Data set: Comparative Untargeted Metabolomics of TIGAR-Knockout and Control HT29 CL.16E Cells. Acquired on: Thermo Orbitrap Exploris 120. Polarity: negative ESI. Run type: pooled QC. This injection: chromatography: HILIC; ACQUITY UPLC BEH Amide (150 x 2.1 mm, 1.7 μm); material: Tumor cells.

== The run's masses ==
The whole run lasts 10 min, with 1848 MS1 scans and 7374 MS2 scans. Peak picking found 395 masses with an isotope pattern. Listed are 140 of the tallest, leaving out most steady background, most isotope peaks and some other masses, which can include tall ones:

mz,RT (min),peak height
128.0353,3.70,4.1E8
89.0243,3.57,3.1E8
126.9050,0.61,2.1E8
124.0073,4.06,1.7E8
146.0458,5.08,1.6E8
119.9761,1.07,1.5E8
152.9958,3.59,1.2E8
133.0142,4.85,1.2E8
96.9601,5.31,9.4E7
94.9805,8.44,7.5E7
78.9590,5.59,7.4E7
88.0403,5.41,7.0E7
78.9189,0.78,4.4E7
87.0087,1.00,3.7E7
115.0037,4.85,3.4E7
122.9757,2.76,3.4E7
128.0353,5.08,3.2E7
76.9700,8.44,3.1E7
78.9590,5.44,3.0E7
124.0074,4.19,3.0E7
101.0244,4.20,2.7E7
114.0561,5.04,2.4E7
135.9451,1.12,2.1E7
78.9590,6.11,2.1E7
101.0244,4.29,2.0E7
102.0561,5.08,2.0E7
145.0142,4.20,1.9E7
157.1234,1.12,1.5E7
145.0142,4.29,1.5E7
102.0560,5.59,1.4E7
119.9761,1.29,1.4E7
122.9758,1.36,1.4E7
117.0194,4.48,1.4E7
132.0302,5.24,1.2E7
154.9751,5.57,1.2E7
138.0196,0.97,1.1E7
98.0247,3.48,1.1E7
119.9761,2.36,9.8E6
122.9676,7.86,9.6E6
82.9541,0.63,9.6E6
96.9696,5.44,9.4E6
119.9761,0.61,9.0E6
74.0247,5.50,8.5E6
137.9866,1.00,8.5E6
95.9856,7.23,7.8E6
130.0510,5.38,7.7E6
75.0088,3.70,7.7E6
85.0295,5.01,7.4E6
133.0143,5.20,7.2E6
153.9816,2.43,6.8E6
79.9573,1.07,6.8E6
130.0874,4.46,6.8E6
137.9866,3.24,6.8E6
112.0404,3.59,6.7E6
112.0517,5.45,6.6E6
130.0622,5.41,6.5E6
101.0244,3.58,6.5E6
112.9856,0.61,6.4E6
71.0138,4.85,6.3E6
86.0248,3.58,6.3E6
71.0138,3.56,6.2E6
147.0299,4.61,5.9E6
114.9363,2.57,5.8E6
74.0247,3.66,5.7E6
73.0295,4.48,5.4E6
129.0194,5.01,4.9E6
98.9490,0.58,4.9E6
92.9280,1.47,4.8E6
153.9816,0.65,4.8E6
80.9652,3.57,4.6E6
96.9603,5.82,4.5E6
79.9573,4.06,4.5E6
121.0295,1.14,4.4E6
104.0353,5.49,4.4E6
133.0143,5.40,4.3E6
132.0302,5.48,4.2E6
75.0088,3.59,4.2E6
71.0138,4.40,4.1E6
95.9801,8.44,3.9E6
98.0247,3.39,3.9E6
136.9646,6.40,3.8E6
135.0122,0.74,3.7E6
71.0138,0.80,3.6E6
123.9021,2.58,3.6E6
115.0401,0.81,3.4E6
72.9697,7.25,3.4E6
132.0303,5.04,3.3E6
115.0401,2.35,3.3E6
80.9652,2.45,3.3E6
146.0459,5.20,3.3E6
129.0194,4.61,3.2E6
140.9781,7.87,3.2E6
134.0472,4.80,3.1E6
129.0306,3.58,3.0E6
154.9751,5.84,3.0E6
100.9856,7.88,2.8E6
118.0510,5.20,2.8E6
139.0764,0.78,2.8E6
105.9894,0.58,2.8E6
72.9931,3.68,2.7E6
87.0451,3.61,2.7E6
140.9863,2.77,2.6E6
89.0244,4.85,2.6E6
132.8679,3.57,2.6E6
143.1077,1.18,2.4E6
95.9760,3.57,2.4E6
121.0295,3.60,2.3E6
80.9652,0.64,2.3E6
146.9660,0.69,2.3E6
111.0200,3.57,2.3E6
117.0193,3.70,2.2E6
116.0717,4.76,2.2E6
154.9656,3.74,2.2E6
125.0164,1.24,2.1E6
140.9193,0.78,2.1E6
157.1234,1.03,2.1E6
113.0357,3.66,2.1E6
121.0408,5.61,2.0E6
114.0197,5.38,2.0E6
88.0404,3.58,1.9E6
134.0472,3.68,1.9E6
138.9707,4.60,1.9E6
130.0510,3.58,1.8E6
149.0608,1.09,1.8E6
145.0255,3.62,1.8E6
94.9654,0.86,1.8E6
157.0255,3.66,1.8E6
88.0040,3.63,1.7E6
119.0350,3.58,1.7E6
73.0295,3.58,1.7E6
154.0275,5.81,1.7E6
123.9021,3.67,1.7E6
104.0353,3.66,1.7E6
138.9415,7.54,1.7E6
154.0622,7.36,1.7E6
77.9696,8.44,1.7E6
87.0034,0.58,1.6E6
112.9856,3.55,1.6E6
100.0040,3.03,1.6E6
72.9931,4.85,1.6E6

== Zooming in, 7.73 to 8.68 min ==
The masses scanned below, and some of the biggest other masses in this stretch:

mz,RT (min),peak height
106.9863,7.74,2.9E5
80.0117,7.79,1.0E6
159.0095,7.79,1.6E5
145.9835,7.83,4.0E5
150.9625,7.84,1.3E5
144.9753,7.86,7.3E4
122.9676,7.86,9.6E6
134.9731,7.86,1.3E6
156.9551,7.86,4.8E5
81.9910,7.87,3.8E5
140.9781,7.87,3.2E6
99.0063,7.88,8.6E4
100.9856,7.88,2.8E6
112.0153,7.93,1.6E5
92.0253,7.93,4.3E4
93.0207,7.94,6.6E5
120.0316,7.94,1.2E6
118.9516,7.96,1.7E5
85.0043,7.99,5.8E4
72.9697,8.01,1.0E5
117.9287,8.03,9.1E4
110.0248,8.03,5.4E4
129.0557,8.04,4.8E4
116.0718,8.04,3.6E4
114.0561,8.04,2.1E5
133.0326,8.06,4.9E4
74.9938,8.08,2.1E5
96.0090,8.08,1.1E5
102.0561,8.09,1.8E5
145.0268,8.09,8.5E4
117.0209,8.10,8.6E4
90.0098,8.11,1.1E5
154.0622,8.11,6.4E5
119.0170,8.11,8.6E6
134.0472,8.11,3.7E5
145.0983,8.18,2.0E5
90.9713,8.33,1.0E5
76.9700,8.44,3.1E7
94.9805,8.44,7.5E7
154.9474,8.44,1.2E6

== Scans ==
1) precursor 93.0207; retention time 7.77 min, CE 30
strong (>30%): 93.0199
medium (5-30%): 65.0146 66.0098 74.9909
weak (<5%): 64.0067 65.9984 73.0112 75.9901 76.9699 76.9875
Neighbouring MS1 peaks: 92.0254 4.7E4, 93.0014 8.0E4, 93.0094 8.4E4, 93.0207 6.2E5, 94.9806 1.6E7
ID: Likely formula C3H2N4 ([M-H]-, ion C3HN4-).

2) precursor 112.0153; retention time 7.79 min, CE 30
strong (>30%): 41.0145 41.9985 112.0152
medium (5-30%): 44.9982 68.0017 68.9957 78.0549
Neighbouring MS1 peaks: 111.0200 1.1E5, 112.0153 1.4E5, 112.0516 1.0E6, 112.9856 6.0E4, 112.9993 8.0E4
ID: Likely formula C3H3N3O2 ([M-H]-, ion C3H2N3O2-). Confidence 0.96.
Ranked candidates for C3H3N3O2 [M-H]-:
2H-1,2,4-triazine-3,5-dione, O=c1cn[nH]c(=O)[nH]1: 38%
2-amino-1H-imidazole-4,5-dione, NC1=NC(=O)C(=O)N1: 5%
other: 57%
Peak formulas, by exact mass:
112.0152: C3H2N3O2- (precursor)
68.0017: C2N2O-•
44.9982: CHO2- (loss of C2HN3)
41.9985: CNO- (loss of C2H2N2O)

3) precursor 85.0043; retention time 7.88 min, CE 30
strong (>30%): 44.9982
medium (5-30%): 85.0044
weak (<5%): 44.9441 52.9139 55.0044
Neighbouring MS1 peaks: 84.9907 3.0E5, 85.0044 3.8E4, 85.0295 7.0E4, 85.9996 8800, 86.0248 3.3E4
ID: Composition C2HN2O2-; not identified further. Confidence 0.91.
Peak formulas, by exact mass:
85.0044: C2HN2O2- (precursor)
44.9982: CHO2- (loss of CN2)

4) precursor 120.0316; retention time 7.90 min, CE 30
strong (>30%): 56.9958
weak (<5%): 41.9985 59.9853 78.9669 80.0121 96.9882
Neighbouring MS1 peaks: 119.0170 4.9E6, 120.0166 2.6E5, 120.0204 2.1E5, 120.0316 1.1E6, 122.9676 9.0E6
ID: Composition C4H2N5-; not identified further. A better scan would help confirm this. Some main peaks are unassigned, so the spectrum may be mixed.

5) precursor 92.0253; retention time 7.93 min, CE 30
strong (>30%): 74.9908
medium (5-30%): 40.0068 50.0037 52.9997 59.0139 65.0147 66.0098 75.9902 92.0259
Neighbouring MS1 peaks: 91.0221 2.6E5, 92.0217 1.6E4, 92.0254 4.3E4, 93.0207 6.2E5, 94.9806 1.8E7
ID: Ion formula probably C4H2N3-. This spectrum alone may not be enough to confirm it. The spectrum may be mixed.

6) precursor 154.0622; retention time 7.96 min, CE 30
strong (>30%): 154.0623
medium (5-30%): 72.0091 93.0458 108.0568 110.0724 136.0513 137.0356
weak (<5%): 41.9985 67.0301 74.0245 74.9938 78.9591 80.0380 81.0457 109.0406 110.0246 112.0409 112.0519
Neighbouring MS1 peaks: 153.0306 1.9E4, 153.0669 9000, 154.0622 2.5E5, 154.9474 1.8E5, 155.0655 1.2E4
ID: Putatively histidine (C6H9N3O2, [M-H]-): NC(Cc1c[nH]cn1)C(=O)O Isomers are not excluded. Class: Organic acids and derivatives > Carboxylic acids and derivatives.
Peak formulas, by exact mass:
154.0623: C6H8N3O2- (precursor)
137.0356: C6H5N2O2- (loss of NH3)
136.0513: C6H6N3O- (loss of H2O)
110.0724: C5H8N3- (loss of CO2)
109.0406: C5H5N2O- (loss of CH3NO)
108.0568: C5H6N3- (loss of CH2O2)
93.0458: C5H5N2- (loss of CH3NO2)
81.0457: C4H5N2- (*Cc1c[nH]cn1)
72.0091: C2H2NO2- (loss of C4H6N2)
67.0301: C3H3N2- (loss of C3H5NO2)
41.9985: CNO-

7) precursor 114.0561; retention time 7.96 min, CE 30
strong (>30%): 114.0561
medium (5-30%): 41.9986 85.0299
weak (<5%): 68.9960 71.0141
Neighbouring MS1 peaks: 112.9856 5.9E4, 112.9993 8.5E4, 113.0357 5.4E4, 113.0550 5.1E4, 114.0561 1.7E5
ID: Composition C5H8NO2-; not identified further. Confidence 1.00.
Peak formulas, by exact mass:
114.0561: C5H8NO2- (precursor)
85.0299: C4H5O2- (loss of CH3N)
71.0141: C3H3O2- (loss of C2H5N)
41.9986: CNO- (loss of C4H8O)

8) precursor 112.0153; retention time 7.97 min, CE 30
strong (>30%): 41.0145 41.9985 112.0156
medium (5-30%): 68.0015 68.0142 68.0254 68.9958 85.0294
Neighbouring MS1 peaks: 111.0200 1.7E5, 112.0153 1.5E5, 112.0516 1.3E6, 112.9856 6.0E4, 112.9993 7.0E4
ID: Likely formula C3H3N3O2 ([M-H]-, ion C3H2N3O2-). Confidence 0.88. The spectrum may be mixed.
Ranked candidates for C3H3N3O2 [M-H]-:
2-amino-1H-imidazole-4,5-dione, NC1=NC(=O)C(=O)N1: 19%
1H-1,3,5-triazine-2,4-dione, O=c1nc[nH]c(=O)[nH]1: 10%
2H-1,2,4-triazine-3,5-dione, O=c1cn[nH]c(=O)[nH]1: 6%
other: 65%
Peak formulas, by exact mass:
112.0156: C3H2N3O2- (precursor)
68.0015: C2N2O-•
41.9985: CNO- (loss of C2H2N2O)

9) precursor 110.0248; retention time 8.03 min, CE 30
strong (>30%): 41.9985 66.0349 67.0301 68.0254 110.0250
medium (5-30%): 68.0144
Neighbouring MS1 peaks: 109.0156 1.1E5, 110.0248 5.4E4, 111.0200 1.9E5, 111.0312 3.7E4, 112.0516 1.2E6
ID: Likely formula C5H5NO2 ([M-H]-, ion C5H4NO2-). Confidence 0.93.
Ranked candidates for C5H5NO2 [M-H]-:
Pyrrole-2-carboxylic acid, O=C(O)c1ccc[nH]1: 11%
Pyrrole-3-carboxylic acid, O=C(O)c1cc[nH]c1: 8%
other: 81%
Peak formulas, by exact mass:
110.0250: C5H4NO2- (precursor)
68.0144: C3H2NO- (loss of C2H2O)
66.0349: C4H4N- (loss of CO2)
41.9985: CNO- (loss of C4H4O)

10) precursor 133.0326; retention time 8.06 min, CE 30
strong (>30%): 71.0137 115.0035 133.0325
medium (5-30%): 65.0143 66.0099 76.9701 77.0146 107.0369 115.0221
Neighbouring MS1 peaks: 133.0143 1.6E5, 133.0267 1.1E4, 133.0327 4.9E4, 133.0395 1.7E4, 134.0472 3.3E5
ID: By mass alone: 71.0137 C3H3O2-. Formula: undetermined. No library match. The spectrum may be mixed.

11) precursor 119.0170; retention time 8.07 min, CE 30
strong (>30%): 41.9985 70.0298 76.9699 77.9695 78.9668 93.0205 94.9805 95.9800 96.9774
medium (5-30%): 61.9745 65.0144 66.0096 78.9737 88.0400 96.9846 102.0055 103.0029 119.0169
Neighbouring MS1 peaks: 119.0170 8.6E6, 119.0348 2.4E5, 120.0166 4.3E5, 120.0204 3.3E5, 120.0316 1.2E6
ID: Neutral losses: C3H6 to 76.9699. Formula: undetermined. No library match.

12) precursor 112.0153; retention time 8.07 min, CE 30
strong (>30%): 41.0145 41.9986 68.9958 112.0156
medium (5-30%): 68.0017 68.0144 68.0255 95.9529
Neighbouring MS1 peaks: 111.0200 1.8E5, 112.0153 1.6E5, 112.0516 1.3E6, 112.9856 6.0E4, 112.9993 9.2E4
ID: Likely formula C3H3N3O2 ([M-H]-, ion C3H2N3O2-). Confidence 0.88. The spectrum may be mixed.
Ranked candidates for C3H3N3O2 [M-H]-:
2-amino-1H-imidazole-4,5-dione, NC1=NC(=O)C(=O)N1: 19%
1H-1,3,5-triazine-2,4-dione, O=c1nc[nH]c(=O)[nH]1: 10%
2H-1,2,4-triazine-3,5-dione, O=c1cn[nH]c(=O)[nH]1: 6%
other: 65%
Peak formulas, by exact mass:
112.0156: C3H2N3O2- (precursor)
68.0017: C2N2O-•
41.9986: CNO- (loss of C2H2N2O)

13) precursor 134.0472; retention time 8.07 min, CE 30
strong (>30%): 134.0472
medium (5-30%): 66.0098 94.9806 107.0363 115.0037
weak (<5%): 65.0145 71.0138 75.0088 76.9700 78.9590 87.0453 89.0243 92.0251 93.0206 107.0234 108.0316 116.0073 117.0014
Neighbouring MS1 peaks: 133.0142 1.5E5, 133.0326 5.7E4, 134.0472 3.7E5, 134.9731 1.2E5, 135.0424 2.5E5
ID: Composition C5H4N5-; not identified further.

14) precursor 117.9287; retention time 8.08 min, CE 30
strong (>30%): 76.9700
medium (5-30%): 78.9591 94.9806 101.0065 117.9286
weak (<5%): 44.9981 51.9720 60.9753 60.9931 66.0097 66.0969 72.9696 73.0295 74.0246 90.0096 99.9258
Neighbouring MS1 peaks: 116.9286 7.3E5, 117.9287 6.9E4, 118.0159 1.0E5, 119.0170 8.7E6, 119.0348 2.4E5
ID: Reads as inorganic or metal-containing ion. Confidence 0.80. The spectrum may be mixed.

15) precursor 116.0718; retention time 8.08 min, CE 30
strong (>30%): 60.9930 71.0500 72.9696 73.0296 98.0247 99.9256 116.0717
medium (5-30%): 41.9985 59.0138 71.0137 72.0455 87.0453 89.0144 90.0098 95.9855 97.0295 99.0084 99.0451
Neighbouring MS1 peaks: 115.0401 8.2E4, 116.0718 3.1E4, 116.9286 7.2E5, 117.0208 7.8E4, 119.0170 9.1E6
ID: Ion formula probably C5H10NO2-. The spectrum may be mixed.

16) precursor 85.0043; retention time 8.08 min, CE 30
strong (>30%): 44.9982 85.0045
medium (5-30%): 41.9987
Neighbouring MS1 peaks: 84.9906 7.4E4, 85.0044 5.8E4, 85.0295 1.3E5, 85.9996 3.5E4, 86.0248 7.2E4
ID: Ion formula probably C2HN2O2-. Confidence 0.77. The spectrum may be mixed.
Peak formulas, by exact mass:
85.0045: C2HN2O2- (precursor)
44.9982: CHO2- (loss of CN2)
41.9987: CNO- (loss of HNCO)

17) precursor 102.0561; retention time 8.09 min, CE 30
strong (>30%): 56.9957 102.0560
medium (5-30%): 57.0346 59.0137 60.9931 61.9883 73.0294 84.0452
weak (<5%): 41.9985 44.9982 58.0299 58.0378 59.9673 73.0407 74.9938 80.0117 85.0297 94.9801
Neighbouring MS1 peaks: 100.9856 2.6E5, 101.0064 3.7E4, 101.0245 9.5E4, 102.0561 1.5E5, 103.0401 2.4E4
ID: Composition C4H8NO2-; not identified further.

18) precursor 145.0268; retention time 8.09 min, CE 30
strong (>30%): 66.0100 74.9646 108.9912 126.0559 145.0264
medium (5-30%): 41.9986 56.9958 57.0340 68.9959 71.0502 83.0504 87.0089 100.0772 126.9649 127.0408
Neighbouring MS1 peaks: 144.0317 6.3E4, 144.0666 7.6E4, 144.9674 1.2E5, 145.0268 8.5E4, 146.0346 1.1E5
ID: By mass alone: 87.0089 C3H3O3-. Formula: undetermined. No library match. The spectrum may be mixed.

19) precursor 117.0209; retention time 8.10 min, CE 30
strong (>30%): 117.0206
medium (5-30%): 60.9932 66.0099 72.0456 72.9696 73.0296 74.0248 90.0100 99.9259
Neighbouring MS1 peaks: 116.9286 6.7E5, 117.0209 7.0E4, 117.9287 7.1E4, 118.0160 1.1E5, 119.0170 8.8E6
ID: Neutral losses: HCN to 90.0100. By mass alone: 73.0296 C3H5O2-. Formula: undetermined. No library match. The spectrum may be mixed.

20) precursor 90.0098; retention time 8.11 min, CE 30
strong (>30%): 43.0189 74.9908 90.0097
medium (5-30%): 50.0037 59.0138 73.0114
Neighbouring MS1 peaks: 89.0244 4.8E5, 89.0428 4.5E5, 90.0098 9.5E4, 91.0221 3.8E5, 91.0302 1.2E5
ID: Formula: undetermined. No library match.

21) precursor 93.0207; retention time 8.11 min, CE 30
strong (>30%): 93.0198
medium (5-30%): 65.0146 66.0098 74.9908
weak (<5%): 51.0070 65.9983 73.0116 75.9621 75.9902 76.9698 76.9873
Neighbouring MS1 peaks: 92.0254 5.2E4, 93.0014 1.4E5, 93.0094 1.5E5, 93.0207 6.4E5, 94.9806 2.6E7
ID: Likely formula C3H2N4 ([M-H]-, ion C3HN4-).

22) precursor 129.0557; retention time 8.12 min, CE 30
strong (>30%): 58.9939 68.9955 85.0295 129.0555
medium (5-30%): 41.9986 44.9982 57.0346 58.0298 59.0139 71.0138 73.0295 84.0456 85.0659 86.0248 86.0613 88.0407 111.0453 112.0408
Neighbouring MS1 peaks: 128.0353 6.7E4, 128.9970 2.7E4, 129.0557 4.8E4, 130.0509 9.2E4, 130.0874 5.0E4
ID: Composition C6H9O3-; not identified further. The spectrum may be mixed.

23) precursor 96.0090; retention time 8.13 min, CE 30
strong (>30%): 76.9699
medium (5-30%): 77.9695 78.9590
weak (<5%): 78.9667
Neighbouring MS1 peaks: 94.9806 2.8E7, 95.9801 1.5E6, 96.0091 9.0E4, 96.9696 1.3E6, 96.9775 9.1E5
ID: Ion formula probably C4H2NO2-. Some main peaks are unassigned, so the spectrum may be mixed. The spectrum may be mixed.

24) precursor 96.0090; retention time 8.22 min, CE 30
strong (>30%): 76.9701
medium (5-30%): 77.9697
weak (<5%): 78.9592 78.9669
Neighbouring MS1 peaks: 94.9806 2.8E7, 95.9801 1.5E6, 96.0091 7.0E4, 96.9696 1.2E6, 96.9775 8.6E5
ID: Ion formula probably C4H2NO2-. Some main peaks are unassigned, so the spectrum may be mixed. The spectrum may be mixed.

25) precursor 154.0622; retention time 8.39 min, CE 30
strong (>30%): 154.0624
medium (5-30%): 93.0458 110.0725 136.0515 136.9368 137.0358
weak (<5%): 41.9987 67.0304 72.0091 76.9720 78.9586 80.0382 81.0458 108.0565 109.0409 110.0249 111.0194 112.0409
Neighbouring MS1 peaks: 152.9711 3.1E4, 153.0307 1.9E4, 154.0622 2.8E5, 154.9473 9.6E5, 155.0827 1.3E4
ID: Putatively histidine (C6H9N3O2, [M-H]-): NC(Cc1c[nH]cn1)C(=O)O. Compound class: Organic acids and derivatives > Carboxylic acids and derivatives.
Peak formulas, by exact mass:
154.0624: C6H8N3O2- (precursor)
137.0358: C6H5N2O2- (loss of NH3)
136.0515: C6H6N3O- (loss of H2O)
110.0725: C5H8N3- (loss of CO2)
109.0409: C5H5N2O- (loss of CH3NO)
108.0565: C5H6N3- (loss of CH2O2)
93.0458: C5H5N2- (loss of CH3NO2)
81.0458: C4H5N2- (*Cc1c[nH]cn1)
72.0091: C2H2NO2- (loss of C4H6N2)
67.0304: C3H3N2- (loss of C3H5NO2)
41.9987: CNO-

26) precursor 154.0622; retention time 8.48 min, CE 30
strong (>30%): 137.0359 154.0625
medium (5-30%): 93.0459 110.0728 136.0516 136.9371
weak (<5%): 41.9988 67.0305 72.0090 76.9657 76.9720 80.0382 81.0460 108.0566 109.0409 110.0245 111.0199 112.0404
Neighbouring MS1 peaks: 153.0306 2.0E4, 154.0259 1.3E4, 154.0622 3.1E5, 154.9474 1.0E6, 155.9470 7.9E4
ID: Level 2: histidine | C6H9N3O2 | [M-H]- | NC(Cc1c[nH]cn1)C(=O)O Isomers are not excluded. Class: Organic acids and derivatives / Carboxylic acids and derivatives.
Peak formulas, by exact mass:
154.0625: C6H8N3O2- (precursor)
137.0359: C6H5N2O2- (loss of NH3)
136.0516: C6H6N3O- (loss of H2O)
110.0728: C5H8N3- (loss of CO2)
109.0409: C5H5N2O- (loss of CH3NO)
108.0566: C5H6N3- (loss of CH2O2)
93.0459: C5H5N2- (loss of CH3NO2)
81.0460: C4H5N2- (*Cc1c[nH]cn1)
72.0090: C2H2NO2- (loss of C4H6N2)
67.0305: C3H3N2- (loss of C3H5NO2)
41.9988: CNO-

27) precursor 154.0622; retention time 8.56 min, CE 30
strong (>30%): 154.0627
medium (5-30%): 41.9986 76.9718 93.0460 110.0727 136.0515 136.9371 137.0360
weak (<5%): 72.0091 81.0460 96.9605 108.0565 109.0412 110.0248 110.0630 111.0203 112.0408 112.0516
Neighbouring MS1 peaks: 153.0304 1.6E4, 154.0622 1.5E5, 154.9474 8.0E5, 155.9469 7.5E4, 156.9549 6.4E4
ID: Composition C6H8N3O2-; not identified further. Confidence 1.00. Class: Carboxylic acids and derivatives.
Peak formulas, by exact mass:
154.0627: C6H8N3O2- (precursor)
137.0360: C6H5N2O2- (loss of NH3)
136.0515: C6H6N3O- (loss of H2O)
112.0516: C4H6N3O- (loss of C2H2O)
112.0408: C5H6NO2- (loss of CH2N2)
111.0203: C4H3N2O2- (loss of C2H5N)
110.0727: C5H8N3- (loss of CO2)
110.0248: C5H4NO2- (loss of CH4N2)
109.0412: C5H5N2O- (loss of CH3NO)
108.0565: C5H6N3- (loss of CH2O2)
93.0460: C5H5N2- (loss of CH3NO2)
81.0460: C4H5N2- (loss of C2H3NO2)
72.0091: C2H2NO2- (loss of C4H6N2)
41.9986: CNO-

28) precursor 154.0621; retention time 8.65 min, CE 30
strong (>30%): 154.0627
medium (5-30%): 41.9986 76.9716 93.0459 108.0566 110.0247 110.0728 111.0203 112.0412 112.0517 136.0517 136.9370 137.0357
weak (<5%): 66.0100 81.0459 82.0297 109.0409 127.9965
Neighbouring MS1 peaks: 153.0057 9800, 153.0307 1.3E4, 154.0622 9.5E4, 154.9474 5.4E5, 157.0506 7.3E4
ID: Composition C6H8N3O2-; not identified further. Confidence 1.00. Class: Carboxylic acids and derivatives.
Peak formulas, by exact mass:
154.0627: C6H8N3O2- (precursor)
137.0357: C6H5N2O2- (loss of NH3)
136.0517: C6H6N3O- (loss of H2O)
112.0517: C4H6N3O- (loss of C2H2O)
112.0412: C5H6NO2- (loss of CH2N2)
111.0203: C4H3N2O2- (loss of C2H5N)
110.0728: C5H8N3- (loss of CO2)
110.0247: C5H4NO2- (loss of CH4N2)
109.0409: C5H5N2O- (loss of CH3NO)
108.0566: C5H6N3- (loss of CH2O2)
93.0459: C5H5N2- (loss of CH3NO2)
82.0297: C4H4NO- (loss of C2H4N2O)
81.0459: C4H5N2- (loss of C2H3NO2)
41.9986: CNO-

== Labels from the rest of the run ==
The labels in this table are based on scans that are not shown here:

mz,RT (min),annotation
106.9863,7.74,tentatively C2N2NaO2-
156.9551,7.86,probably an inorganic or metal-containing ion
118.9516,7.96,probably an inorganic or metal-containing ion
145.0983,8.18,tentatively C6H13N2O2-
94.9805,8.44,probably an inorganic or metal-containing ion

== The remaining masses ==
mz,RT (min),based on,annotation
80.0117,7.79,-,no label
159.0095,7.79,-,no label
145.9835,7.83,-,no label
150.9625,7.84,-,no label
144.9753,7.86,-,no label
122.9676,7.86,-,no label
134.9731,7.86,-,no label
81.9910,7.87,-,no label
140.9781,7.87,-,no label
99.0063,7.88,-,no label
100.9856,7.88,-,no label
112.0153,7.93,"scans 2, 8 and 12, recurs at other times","probably C3H3N3O2 [M-H]- (perhaps background, or a peak's tail)"
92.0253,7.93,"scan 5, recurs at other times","tentatively C4H2N3- (the spectrum may be mixed) (perhaps background, or a peak's tail)"
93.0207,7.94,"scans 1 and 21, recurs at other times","probably C3H2N4 [M-H]- (perhaps background, or a peak's tail)"
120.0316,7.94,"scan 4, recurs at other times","probably C4H2N5- (the spectrum may be mixed) (perhaps background, or a peak's tail)"
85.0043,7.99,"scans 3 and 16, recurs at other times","C2HN2O2- (perhaps background, or a peak's tail)"
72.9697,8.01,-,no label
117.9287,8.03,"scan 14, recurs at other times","probably an inorganic or metal-containing ion (perhaps background, or a peak's tail)"
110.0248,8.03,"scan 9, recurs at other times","probably C5H5NO2 [M-H]- (perhaps background, or a peak's tail)"
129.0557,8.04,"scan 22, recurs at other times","probably C6H9O3- (the spectrum may be mixed) (perhaps background, or a peak's tail)"
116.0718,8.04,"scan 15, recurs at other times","tentatively C5H10NO2- (the spectrum may be mixed) (perhaps background, or a peak's tail)"
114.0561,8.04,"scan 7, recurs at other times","C5H8NO2- (perhaps background, or a peak's tail)"
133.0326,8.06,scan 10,no label
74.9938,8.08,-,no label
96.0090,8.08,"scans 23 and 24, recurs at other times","tentatively C4H2NO2- (the spectrum may be mixed) (perhaps background, or a peak's tail)"
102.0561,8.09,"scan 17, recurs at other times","probably C4H8NO2- (perhaps background, or a peak's tail)"
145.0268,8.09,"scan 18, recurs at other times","no label (perhaps background, or a peak's tail)"
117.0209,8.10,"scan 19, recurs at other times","no label (perhaps background, or a peak's tail)"
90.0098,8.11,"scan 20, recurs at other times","no label (perhaps background, or a peak's tail)"
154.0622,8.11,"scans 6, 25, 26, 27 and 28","putatively histidine, C6H9N3O2 [M-H]-"
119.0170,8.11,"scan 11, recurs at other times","no label (perhaps background, or a peak's tail)"
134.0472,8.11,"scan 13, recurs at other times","probably C5H4N5- (perhaps background, or a peak's tail)"
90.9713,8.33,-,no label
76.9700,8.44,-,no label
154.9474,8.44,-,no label